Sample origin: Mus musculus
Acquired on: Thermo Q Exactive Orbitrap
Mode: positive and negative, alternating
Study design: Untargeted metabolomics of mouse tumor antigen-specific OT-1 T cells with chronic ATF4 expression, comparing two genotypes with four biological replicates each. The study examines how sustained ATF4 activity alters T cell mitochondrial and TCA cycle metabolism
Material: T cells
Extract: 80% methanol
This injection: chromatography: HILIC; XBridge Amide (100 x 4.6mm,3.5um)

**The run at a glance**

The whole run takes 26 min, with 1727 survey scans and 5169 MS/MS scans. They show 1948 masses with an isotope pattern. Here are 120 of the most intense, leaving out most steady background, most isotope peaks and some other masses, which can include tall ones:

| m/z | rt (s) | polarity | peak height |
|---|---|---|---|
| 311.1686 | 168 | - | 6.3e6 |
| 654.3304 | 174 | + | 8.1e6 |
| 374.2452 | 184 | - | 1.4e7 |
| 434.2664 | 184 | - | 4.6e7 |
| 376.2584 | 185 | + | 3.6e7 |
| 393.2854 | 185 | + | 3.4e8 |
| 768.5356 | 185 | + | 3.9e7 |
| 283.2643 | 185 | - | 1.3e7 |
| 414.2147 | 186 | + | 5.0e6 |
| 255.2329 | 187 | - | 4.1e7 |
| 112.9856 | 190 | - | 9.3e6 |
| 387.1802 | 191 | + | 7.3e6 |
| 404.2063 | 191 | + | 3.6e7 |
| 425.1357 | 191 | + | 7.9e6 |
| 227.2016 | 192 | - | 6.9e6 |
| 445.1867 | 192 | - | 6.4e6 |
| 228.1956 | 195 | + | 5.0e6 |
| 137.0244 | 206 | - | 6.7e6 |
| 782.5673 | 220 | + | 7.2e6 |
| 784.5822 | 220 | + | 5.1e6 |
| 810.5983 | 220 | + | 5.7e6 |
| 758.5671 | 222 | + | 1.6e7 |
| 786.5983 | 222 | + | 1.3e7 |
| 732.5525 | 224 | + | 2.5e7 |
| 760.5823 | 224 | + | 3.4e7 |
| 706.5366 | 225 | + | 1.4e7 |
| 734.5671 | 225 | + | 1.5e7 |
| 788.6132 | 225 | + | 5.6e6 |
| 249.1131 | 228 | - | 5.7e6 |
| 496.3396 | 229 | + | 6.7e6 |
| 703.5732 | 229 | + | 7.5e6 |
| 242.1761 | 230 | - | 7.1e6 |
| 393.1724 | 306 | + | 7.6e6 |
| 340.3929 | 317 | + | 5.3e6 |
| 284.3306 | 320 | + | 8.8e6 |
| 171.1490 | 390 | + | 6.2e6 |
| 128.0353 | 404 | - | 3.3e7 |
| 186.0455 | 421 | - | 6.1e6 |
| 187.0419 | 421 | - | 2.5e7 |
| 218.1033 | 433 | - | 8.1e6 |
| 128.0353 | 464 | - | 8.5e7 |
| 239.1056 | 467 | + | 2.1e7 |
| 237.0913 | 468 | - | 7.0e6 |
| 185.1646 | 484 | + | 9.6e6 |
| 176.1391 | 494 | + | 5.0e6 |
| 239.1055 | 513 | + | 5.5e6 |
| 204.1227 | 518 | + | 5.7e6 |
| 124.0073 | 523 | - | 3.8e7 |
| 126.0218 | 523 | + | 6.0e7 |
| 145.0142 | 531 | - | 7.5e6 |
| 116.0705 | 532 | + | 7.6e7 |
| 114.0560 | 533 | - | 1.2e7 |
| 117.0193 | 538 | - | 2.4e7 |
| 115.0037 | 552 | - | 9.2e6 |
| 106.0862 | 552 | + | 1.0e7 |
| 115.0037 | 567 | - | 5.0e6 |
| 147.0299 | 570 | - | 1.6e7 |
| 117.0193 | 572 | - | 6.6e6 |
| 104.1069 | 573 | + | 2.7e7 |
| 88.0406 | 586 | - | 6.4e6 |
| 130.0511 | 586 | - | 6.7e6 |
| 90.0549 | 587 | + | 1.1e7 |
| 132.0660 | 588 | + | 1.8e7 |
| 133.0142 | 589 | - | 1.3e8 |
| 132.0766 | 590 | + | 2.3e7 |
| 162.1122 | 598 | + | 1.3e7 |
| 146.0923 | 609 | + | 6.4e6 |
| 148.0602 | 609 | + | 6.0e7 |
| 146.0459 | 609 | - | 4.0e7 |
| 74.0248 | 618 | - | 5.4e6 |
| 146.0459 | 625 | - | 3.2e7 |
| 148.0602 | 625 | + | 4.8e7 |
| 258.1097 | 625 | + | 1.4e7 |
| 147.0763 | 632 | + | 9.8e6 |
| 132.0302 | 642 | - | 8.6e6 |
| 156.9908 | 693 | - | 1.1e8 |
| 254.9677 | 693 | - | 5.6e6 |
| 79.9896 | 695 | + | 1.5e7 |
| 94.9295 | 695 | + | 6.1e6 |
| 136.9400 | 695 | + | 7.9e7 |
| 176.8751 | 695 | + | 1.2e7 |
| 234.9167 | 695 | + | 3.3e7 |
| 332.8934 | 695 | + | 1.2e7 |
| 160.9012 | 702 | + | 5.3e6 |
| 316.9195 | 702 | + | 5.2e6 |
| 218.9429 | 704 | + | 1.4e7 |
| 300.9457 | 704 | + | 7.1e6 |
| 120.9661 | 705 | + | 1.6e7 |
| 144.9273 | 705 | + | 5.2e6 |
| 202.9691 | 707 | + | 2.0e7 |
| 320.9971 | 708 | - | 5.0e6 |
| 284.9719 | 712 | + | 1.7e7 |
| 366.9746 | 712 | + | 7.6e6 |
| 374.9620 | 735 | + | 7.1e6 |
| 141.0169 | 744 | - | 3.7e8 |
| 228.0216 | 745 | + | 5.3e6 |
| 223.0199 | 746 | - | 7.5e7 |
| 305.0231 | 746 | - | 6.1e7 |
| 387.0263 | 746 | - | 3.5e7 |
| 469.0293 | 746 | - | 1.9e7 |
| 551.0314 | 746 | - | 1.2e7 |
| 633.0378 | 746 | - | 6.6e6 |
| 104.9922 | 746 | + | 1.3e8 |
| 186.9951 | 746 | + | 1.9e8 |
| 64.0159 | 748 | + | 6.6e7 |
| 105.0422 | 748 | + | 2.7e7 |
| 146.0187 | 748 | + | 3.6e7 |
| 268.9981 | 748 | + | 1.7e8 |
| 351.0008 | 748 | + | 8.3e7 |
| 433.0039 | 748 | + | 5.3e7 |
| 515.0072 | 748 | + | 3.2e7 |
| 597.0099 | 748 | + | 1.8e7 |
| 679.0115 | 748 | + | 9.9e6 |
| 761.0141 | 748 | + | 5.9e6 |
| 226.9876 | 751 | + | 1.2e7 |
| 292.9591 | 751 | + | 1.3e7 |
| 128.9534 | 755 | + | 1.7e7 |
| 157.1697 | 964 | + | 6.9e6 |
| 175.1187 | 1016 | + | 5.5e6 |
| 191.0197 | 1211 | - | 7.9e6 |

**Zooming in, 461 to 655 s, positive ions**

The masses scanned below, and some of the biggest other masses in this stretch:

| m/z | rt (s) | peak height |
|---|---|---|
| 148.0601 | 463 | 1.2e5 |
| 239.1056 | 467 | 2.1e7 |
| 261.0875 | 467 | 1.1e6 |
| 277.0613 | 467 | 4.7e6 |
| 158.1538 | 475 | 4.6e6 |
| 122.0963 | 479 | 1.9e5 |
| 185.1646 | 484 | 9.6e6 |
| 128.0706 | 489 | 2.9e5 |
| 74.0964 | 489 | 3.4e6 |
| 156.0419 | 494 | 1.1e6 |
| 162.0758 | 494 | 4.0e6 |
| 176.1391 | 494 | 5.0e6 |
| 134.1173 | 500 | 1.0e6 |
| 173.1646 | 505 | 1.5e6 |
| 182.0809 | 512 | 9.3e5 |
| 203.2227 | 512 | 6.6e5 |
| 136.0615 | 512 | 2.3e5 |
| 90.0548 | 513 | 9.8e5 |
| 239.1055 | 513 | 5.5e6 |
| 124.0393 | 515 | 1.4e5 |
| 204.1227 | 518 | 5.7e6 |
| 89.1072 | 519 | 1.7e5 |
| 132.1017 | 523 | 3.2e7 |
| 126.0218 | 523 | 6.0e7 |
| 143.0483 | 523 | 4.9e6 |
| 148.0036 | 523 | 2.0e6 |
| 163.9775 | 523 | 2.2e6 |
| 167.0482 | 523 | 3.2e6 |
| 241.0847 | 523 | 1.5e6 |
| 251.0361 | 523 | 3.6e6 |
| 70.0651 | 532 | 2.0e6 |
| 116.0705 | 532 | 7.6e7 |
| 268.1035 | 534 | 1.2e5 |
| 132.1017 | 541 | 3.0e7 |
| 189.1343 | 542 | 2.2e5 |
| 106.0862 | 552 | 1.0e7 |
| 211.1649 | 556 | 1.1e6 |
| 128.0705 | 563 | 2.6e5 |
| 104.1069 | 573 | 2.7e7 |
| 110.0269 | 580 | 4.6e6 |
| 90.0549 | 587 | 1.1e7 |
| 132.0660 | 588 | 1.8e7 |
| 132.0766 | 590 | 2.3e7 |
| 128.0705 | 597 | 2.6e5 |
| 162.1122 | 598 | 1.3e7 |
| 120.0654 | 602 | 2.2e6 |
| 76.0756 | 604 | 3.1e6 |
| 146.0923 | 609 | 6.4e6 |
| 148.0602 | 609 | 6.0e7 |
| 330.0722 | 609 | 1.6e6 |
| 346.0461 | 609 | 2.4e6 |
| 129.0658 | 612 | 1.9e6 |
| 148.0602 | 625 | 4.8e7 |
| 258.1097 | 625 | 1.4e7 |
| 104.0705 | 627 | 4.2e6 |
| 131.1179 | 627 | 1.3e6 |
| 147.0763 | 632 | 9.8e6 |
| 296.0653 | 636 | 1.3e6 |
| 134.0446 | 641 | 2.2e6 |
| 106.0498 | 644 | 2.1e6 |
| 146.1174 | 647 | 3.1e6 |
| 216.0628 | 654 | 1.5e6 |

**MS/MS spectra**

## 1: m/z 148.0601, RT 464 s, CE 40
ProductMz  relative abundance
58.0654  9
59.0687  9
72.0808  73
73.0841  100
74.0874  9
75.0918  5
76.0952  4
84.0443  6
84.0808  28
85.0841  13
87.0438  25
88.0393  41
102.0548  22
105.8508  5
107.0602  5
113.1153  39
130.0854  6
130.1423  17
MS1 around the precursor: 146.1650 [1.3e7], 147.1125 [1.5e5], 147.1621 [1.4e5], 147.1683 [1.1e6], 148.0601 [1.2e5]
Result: The ion is C5H10NO4+. The spectrum may be mixed.

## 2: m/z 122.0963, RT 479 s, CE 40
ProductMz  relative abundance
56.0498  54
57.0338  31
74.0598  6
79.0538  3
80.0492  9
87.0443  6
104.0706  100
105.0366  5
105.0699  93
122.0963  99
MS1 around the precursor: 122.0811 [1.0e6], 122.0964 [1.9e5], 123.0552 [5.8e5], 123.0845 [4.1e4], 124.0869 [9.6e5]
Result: The ion is C8H12N+. (p = 0.99) Class: Benzene and substituted derivatives. The spectrum may be mixed.
Structure candidates for C8H11N [M+H]+, most likely first: Phenethylamine, NCCc1ccccc1 0.26; not listed 0.74
Peak formulas, by exact mass: 56.0498: C3H6N+ loss of C5H6; 80.0492: C5H6N+ loss of C3H6; 105.0699: C8H9+ loss of NH3; 122.0963: precursor

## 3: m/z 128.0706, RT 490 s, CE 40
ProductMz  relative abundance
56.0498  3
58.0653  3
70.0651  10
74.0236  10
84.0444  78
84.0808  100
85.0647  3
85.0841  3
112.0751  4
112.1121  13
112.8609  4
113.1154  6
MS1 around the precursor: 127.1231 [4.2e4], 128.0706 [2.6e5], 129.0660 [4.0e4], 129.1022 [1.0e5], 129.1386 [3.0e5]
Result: Tentative composition C6H10NO2+. (p = 0.78).
Peak formulas, by exact mass: 70.0651: C4H8N+ loss of C2H2O2; 74.0236: C2H4NO2+ loss of C4H6; 84.0444: C4H6NO+ loss of C2H4O; 84.0808: C5H10N+ loss of CO2

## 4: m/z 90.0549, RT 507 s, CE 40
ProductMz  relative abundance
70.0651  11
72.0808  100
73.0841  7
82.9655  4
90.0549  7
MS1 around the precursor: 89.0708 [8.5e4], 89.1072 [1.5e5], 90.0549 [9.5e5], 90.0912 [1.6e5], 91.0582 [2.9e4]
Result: The ion is C3H8NO2+. Some main peaks are unassigned, so the spectrum may be mixed.

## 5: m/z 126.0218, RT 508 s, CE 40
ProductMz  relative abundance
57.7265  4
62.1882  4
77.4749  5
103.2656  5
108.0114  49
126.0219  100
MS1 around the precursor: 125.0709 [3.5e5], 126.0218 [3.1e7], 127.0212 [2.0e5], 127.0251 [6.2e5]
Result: C2H8NO3S+; most likely C2H7NO3S as [M+H]+. No structure assigned. This scan alone may not settle the call. (p = 0.75).
Structure candidates for C2H7NO3S [M+H]+, most likely first: Taurine, NCCS(=O)(=O)O 0.43; not listed 0.57
Peak formulas, by exact mass: 108.0114: C2H6NO2S+ loss of H2O; 126.0219: precursor

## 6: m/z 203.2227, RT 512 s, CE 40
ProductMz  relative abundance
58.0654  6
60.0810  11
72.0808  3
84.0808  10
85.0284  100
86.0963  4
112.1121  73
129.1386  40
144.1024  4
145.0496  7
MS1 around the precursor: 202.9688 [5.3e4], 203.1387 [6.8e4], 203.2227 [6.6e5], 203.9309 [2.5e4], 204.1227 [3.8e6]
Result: The ion is C10H27N4+. Some main peaks are unassigned, so the spectrum may be mixed.

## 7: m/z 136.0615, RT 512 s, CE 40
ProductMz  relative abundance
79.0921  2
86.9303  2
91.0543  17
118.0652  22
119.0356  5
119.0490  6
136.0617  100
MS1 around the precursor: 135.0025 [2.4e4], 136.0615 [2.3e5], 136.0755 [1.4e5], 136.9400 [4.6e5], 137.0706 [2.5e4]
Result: The ion is C5H6N5+.

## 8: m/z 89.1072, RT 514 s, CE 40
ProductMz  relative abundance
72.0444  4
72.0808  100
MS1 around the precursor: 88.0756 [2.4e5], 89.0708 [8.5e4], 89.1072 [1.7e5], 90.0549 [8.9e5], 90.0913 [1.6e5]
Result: Tentatively Putrescine, NCCCCN or a related isomer (C4H12N2, [M+H]+). (p = 0.62). Class: Organonitrogen compounds.
Structure candidates for C4H12N2 [M+H]+, most likely first: Putrescine, NCCCCN 0.46; not listed 0.54
Peak formulas, by exact mass: 72.0808: C4H10N+ loss of NH3

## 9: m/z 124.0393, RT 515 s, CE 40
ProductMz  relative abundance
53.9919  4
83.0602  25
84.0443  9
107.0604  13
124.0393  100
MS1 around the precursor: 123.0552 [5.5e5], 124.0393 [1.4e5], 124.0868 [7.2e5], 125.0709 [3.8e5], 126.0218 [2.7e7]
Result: Tentative composition C6H6NO2+. The spectrum may be mixed.

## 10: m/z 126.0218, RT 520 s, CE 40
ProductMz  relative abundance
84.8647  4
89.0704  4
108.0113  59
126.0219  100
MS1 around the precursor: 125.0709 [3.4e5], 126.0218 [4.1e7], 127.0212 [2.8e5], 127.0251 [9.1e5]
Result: C2H8NO3S+; most likely C2H7NO3S as [M+H]+. No structure assigned. (p = 0.86).
Structure candidates for C2H7NO3S [M+H]+, most likely first: Taurine, NCCS(=O)(=O)O 0.48; not listed 0.52
Peak formulas, by exact mass: 108.0113: C2H6NO2S+ loss of H2O; 126.0219: precursor

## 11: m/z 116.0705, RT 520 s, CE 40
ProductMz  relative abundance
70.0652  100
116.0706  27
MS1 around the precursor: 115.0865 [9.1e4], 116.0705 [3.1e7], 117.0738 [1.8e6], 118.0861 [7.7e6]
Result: Likely Proline, O=C(O)C1CCCN1 (C5H9NO2, [M+H]+). This scan alone may not settle the call. (p = 0.86).
Structure candidates for C5H9NO2 [M+H]+, most likely first: Proline, O=C(O)C1CCCN1 0.86; not listed 0.14
Peak formulas, by exact mass: 70.0652: C4H8N+ pyrrolinium (proline/pyrrolidine immonium); 116.0706: precursor

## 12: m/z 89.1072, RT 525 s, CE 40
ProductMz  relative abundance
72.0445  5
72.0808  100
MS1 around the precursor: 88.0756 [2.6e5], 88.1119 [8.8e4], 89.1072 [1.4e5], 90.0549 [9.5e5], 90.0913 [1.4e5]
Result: C4H13N2+; most likely C4H12N2 as [M+H]+. No structure assigned. (p = 0.84). Class: Organonitrogen compounds.
Structure candidates for C4H12N2 [M+H]+, most likely first: Putrescine, NCCCCN 0.14; 1,1-Dimethylethylenediamine, CN(C)CCN 0.05; N'-methylpropane-1,3-diamine, CNCCCN 0.04; N-Ethylethylenediamine, CCNCCN 0.04; not listed 0.73
Peak formulas, by exact mass: 72.0808: C4H10N+ loss of NH3

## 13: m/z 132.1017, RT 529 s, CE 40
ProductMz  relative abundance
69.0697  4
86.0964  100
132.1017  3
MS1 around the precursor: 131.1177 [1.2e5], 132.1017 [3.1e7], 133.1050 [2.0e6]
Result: C6H14NO2+; most likely C6H13NO2 as [M+H]+. No structure assigned. (p = 0.85). Class: Carboxylic acids and derivatives.
Peak formulas, by exact mass: 86.0964: C5H12N+ loss of CH2O2; 132.1017: precursor

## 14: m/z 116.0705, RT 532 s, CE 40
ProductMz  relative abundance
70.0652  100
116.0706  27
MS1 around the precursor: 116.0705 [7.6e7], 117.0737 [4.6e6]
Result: [M+H]+ of C5H9NO2; probably Proline, O=C(O)C1CCCN1 or a near isomer. (p = 0.85). Class: Carboxylic acids and derivatives.
Structure candidates for C5H9NO2 [M+H]+, most likely first: Proline, O=C(O)C1CCCN1 0.46; not listed 0.54
Peak formulas, by exact mass: 70.0652: C4H8N+ loss of CH2O2; 116.0706: precursor

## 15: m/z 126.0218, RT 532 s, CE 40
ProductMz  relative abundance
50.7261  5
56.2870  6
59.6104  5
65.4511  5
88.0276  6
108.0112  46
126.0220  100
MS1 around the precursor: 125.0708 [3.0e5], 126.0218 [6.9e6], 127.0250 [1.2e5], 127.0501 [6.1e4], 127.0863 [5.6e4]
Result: C2H8NO3S+; most likely C2H7NO3S as [M+H]+. No structure assigned. This scan alone may not settle the call. (p = 0.80).
Structure candidates for C2H7NO3S [M+H]+, most likely first: Taurine, NCCS(=O)(=O)O 0.43; not listed 0.57
Peak formulas, by exact mass: 108.0112: C2H6NO2S+ loss of H2O; 126.0220: precursor

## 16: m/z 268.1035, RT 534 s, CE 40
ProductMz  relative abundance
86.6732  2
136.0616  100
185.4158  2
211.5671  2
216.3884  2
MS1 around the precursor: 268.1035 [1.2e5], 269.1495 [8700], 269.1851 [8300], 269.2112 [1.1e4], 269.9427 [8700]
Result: C10H14N5O4+; most likely C10H13N5O4 as [M+H]+. No structure assigned. (p = 0.78).
Structure candidates for C10H13N5O4 [M+H]+, most likely first: Adenosine, Nc1ncnc2c1ncn2C1OC(CO)C(O)C1O 0.30; 2-(hydroxymethyl)-5-(2-imino-1H-purin-9-yl)oxolane-3,4-diol, N=c1nc2c(c[nH]1)ncn2C1OC(CO)C(O)C1O 0.07; not listed 0.63
Peak formulas, by exact mass: 136.0616: C5H6N5+ loss of C5H8O4

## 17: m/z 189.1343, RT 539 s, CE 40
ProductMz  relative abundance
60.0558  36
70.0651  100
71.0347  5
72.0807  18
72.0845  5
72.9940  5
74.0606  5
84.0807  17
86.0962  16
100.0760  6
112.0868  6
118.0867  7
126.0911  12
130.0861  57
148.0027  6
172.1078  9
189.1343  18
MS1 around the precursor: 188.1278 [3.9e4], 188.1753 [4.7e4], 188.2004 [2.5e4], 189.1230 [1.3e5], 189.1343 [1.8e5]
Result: [M+H]+ of C7H16N4O2; probably Arginine methyl ester, COC(=O)C(N)CCCN=C(N)N or a near isomer. (p = 0.79). Class: Carboxylic acids and derivatives.
Peak formulas, by exact mass: 70.0651: C4H8N+ loss of C3H9N3O2; 72.0807: C4H10N+ loss of C3H7N3O2; 74.0606: C3H8NO+ loss of C4H9N3O; 84.0807: C5H10N+ loss of C2H7N3O2; 86.0962: C5H12N+ loss of C2H5N3O2; 100.0760: C5H10NO+ loss of C2H7N3O; 112.0868: C5H10N3+ loss of C2H7NO2; 118.0867: C5H12NO2+ loss of C2H5N3; 130.0861: C6H12NO2+ loss of CH5N3; 172.1078: C7H14N3O2+ loss of NH3; 189.1343: precursor

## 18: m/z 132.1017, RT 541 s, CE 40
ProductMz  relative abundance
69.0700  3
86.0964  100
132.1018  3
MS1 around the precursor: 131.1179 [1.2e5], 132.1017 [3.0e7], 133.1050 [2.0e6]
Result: Tentatively Isoleucine, CCC(C)C(N)C(=O)O or a related isomer (C6H13NO2, [M+H]+). (p = 0.53).
Structure candidates for C6H13NO2 [M+H]+, most likely first: Isoleucine, CCC(C)C(N)C(=O)O 0.26; Leucine, CC(C)CC(N)C(=O)O 0.09; Norleucine, CCCCC(N)C(=O)O 0.03; not listed 0.62
Peak formulas, by exact mass: 86.0964: C5H12N+ loss of CH2O2; 132.1018: precursor

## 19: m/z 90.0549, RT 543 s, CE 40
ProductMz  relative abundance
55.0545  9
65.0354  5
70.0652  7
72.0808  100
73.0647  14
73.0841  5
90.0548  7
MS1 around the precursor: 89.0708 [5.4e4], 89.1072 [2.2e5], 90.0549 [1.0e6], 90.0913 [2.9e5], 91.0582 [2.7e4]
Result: The ion is C3H8NO2+. Some main peaks are unassigned, so the spectrum may be mixed.

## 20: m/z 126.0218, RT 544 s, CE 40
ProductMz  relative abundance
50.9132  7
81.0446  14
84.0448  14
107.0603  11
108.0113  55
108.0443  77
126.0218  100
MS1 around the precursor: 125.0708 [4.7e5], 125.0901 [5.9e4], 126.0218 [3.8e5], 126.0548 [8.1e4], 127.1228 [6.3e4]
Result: The ion is C2H8NO3S+.

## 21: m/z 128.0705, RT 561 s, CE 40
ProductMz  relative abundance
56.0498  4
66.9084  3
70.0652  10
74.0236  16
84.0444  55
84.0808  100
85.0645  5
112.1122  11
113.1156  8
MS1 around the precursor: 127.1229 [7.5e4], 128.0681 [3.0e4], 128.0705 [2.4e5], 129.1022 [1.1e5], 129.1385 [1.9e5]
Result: Tentative composition C6H10NO2+. (p = 0.78).
Peak formulas, by exact mass: 70.0652: C4H8N+ loss of C2H2O2; 74.0236: C2H4NO2+ loss of C4H6; 84.0444: C4H6NO+ loss of C2H4O; 84.0808: C5H10N+ loss of CO2; 85.0645: C5H9O+ loss of HNCO

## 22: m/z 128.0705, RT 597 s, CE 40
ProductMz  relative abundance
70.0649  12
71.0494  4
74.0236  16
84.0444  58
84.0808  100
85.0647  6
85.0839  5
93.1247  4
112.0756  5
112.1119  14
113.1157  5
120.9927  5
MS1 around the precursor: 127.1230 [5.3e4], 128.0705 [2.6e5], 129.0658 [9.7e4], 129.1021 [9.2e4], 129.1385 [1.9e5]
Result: Tentative composition C6H10NO2+. (p = 0.78).
Peak formulas, by exact mass: 70.0649: C4H8N+ loss of C2H2O2; 74.0236: C2H4NO2+ loss of C4H6; 84.0444: C4H6NO+ loss of C2H4O; 84.0808: C5H10N+ loss of CO2; 85.0647: C5H9O+ loss of HNCO

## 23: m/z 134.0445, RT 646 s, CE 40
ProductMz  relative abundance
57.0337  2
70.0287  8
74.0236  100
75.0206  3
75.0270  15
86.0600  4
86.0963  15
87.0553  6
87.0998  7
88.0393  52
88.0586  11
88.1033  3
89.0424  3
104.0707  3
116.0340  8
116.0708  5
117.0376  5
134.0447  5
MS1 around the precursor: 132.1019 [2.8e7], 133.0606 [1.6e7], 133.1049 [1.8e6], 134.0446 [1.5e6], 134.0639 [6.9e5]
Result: Best structure, with high confidence: Aspartic acid, NC(CC(=O)O)C(=O)O (C4H7NO4, [M+H]+). (p = 0.92). Class: Carboxylic acids and derivatives.
Structure candidates for C4H7NO4 [M+H]+, most likely first: Aspartic acid, NC(CC(=O)O)C(=O)O 0.92; not listed 0.08
Peak formulas, by exact mass: 70.0287: C3H4NO+ loss of CH2O2 + H2O; 74.0236: C2H4NO2+ loss of C2H4O2; 88.0393: C3H6NO2+ loss of CH2O2; 116.0340: C4H6NO3+ loss of H2O; 134.0447: precursor

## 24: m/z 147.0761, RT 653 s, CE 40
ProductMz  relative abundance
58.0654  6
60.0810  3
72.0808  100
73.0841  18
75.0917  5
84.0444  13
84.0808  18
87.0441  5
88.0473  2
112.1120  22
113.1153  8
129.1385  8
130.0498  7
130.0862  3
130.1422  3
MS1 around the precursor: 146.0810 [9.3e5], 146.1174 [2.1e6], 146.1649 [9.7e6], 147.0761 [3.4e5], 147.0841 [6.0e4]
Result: The ion is C5H11N2O3+. (p = 1.00). Class: Carboxylic acids and derivatives.
Peak formulas, by exact mass: 58.0654: C3H8N+ loss of C2H3NO3; 72.0808: C4H10N+ loss of CHNO3; 75.0917: C3H11N2+ loss of C2O3; 84.0444: C4H6NO+ loss of CH5NO2; 87.0441: C4H7O2+ loss of CH4N2O; 130.0498: C5H8NO3+ loss of NH3

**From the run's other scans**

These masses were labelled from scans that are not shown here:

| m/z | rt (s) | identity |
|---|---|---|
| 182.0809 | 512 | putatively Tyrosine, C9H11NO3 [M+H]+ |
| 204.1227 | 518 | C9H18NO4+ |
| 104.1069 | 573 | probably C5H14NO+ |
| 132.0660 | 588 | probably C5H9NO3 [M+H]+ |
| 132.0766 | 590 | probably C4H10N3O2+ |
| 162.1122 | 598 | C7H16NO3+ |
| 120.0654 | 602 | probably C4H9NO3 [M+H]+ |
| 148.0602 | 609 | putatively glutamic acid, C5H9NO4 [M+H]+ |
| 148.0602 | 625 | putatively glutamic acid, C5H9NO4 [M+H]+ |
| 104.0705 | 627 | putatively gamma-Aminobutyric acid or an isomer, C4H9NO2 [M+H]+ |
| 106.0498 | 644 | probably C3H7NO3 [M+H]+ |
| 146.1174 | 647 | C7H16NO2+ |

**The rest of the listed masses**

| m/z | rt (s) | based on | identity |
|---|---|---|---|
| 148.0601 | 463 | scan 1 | probably C5H10NO4+ (the spectrum may be mixed) |
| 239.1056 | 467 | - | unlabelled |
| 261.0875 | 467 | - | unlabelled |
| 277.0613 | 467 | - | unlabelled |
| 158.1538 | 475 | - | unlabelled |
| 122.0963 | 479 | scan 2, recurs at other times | C8H12N+ (the spectrum may be mixed) (perhaps background, or a peak's tail) |
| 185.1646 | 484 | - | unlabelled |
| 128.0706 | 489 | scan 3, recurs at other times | tentatively C6H10NO2+ (perhaps background, or a peak's tail) |
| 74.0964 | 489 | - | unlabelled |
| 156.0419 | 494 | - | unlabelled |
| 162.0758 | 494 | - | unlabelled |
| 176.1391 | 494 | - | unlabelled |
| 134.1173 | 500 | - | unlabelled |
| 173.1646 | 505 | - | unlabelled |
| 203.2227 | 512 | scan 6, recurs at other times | probably C10H27N4+ (the spectrum may be mixed) (perhaps background, or a peak's tail) |
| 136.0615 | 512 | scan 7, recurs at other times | probably C5H6N5+ (perhaps background, or a peak's tail) |
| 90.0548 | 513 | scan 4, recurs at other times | probably C3H8NO2+ (the spectrum may be mixed) (perhaps background, or a peak's tail) |
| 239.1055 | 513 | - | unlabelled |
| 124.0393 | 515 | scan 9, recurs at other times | tentatively C6H6NO2+ (the spectrum may be mixed) (perhaps background, or a peak's tail) |
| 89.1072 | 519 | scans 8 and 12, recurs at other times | tentatively Putrescine or an isomer, C4H12N2 [M+H]+ (perhaps background, or a peak's tail) |
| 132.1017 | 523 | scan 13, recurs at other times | probably C6H13NO2 [M+H]+ (perhaps background, or a peak's tail) |
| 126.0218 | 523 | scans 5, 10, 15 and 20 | probably C2H7NO3S [M+H]+ |
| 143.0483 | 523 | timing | probably [M+NH4]+ of the molecule that gives 126.0218 (C2H7NO3S) |
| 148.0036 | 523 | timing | probably [M+Na]+ of the molecule that gives 126.0218 (C2H7NO3S) |
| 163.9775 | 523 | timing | probably [M+K]+ of the molecule that gives 126.0218 (C2H7NO3S) |
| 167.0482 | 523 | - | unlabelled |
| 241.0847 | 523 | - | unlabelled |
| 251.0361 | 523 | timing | probably [2M+H]+ of the molecule that gives 126.0218 (C2H7NO3S) |
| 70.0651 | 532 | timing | probably an in-source fragment of the molecule that gives 116.0705 (likely Proline) |
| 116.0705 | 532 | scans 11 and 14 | likely Proline, C5H9NO2 [M+H]+ |
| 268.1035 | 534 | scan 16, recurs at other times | probably C10H13N5O4 [M+H]+ (perhaps background, or a peak's tail) |
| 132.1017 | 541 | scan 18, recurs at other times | tentatively Isoleucine or an isomer, C6H13NO2 [M+H]+ (perhaps background, or a peak's tail) |
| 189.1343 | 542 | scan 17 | likely Arginine methyl ester or an isomer, C7H16N4O2 [M+H]+ |
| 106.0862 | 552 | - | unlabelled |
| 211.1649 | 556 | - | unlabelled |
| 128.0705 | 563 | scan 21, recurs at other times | tentatively C6H10NO2+ (perhaps background, or a peak's tail) |
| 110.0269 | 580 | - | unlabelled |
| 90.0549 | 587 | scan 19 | probably C3H8NO2+ (the spectrum may be mixed) |
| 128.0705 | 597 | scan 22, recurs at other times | tentatively C6H10NO2+ (perhaps background, or a peak's tail) |
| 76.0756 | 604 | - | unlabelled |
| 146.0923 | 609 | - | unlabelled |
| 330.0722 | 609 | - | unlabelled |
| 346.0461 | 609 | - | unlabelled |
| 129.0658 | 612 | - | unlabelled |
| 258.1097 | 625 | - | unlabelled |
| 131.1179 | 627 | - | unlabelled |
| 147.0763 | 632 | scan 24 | C5H11N2O3+ |
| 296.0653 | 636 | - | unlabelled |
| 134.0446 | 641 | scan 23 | Aspartic acid, C4H7NO4 [M+H]+ |
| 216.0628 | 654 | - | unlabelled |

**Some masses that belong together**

- At 523 s, 5 masses probably come from one molecule, C2H7NO3S: 126.0218 [M+H]+, 148.0036 [M+Na]+, 143.0483 [M+NH4]+, 163.9775 [M+K]+ and 251.0361 [2M+H]+.
- At 532 s, 2 masses probably come from one molecule, likely Proline (C5H9NO2): 116.0705 [M+H]+ and 70.0651 fragment.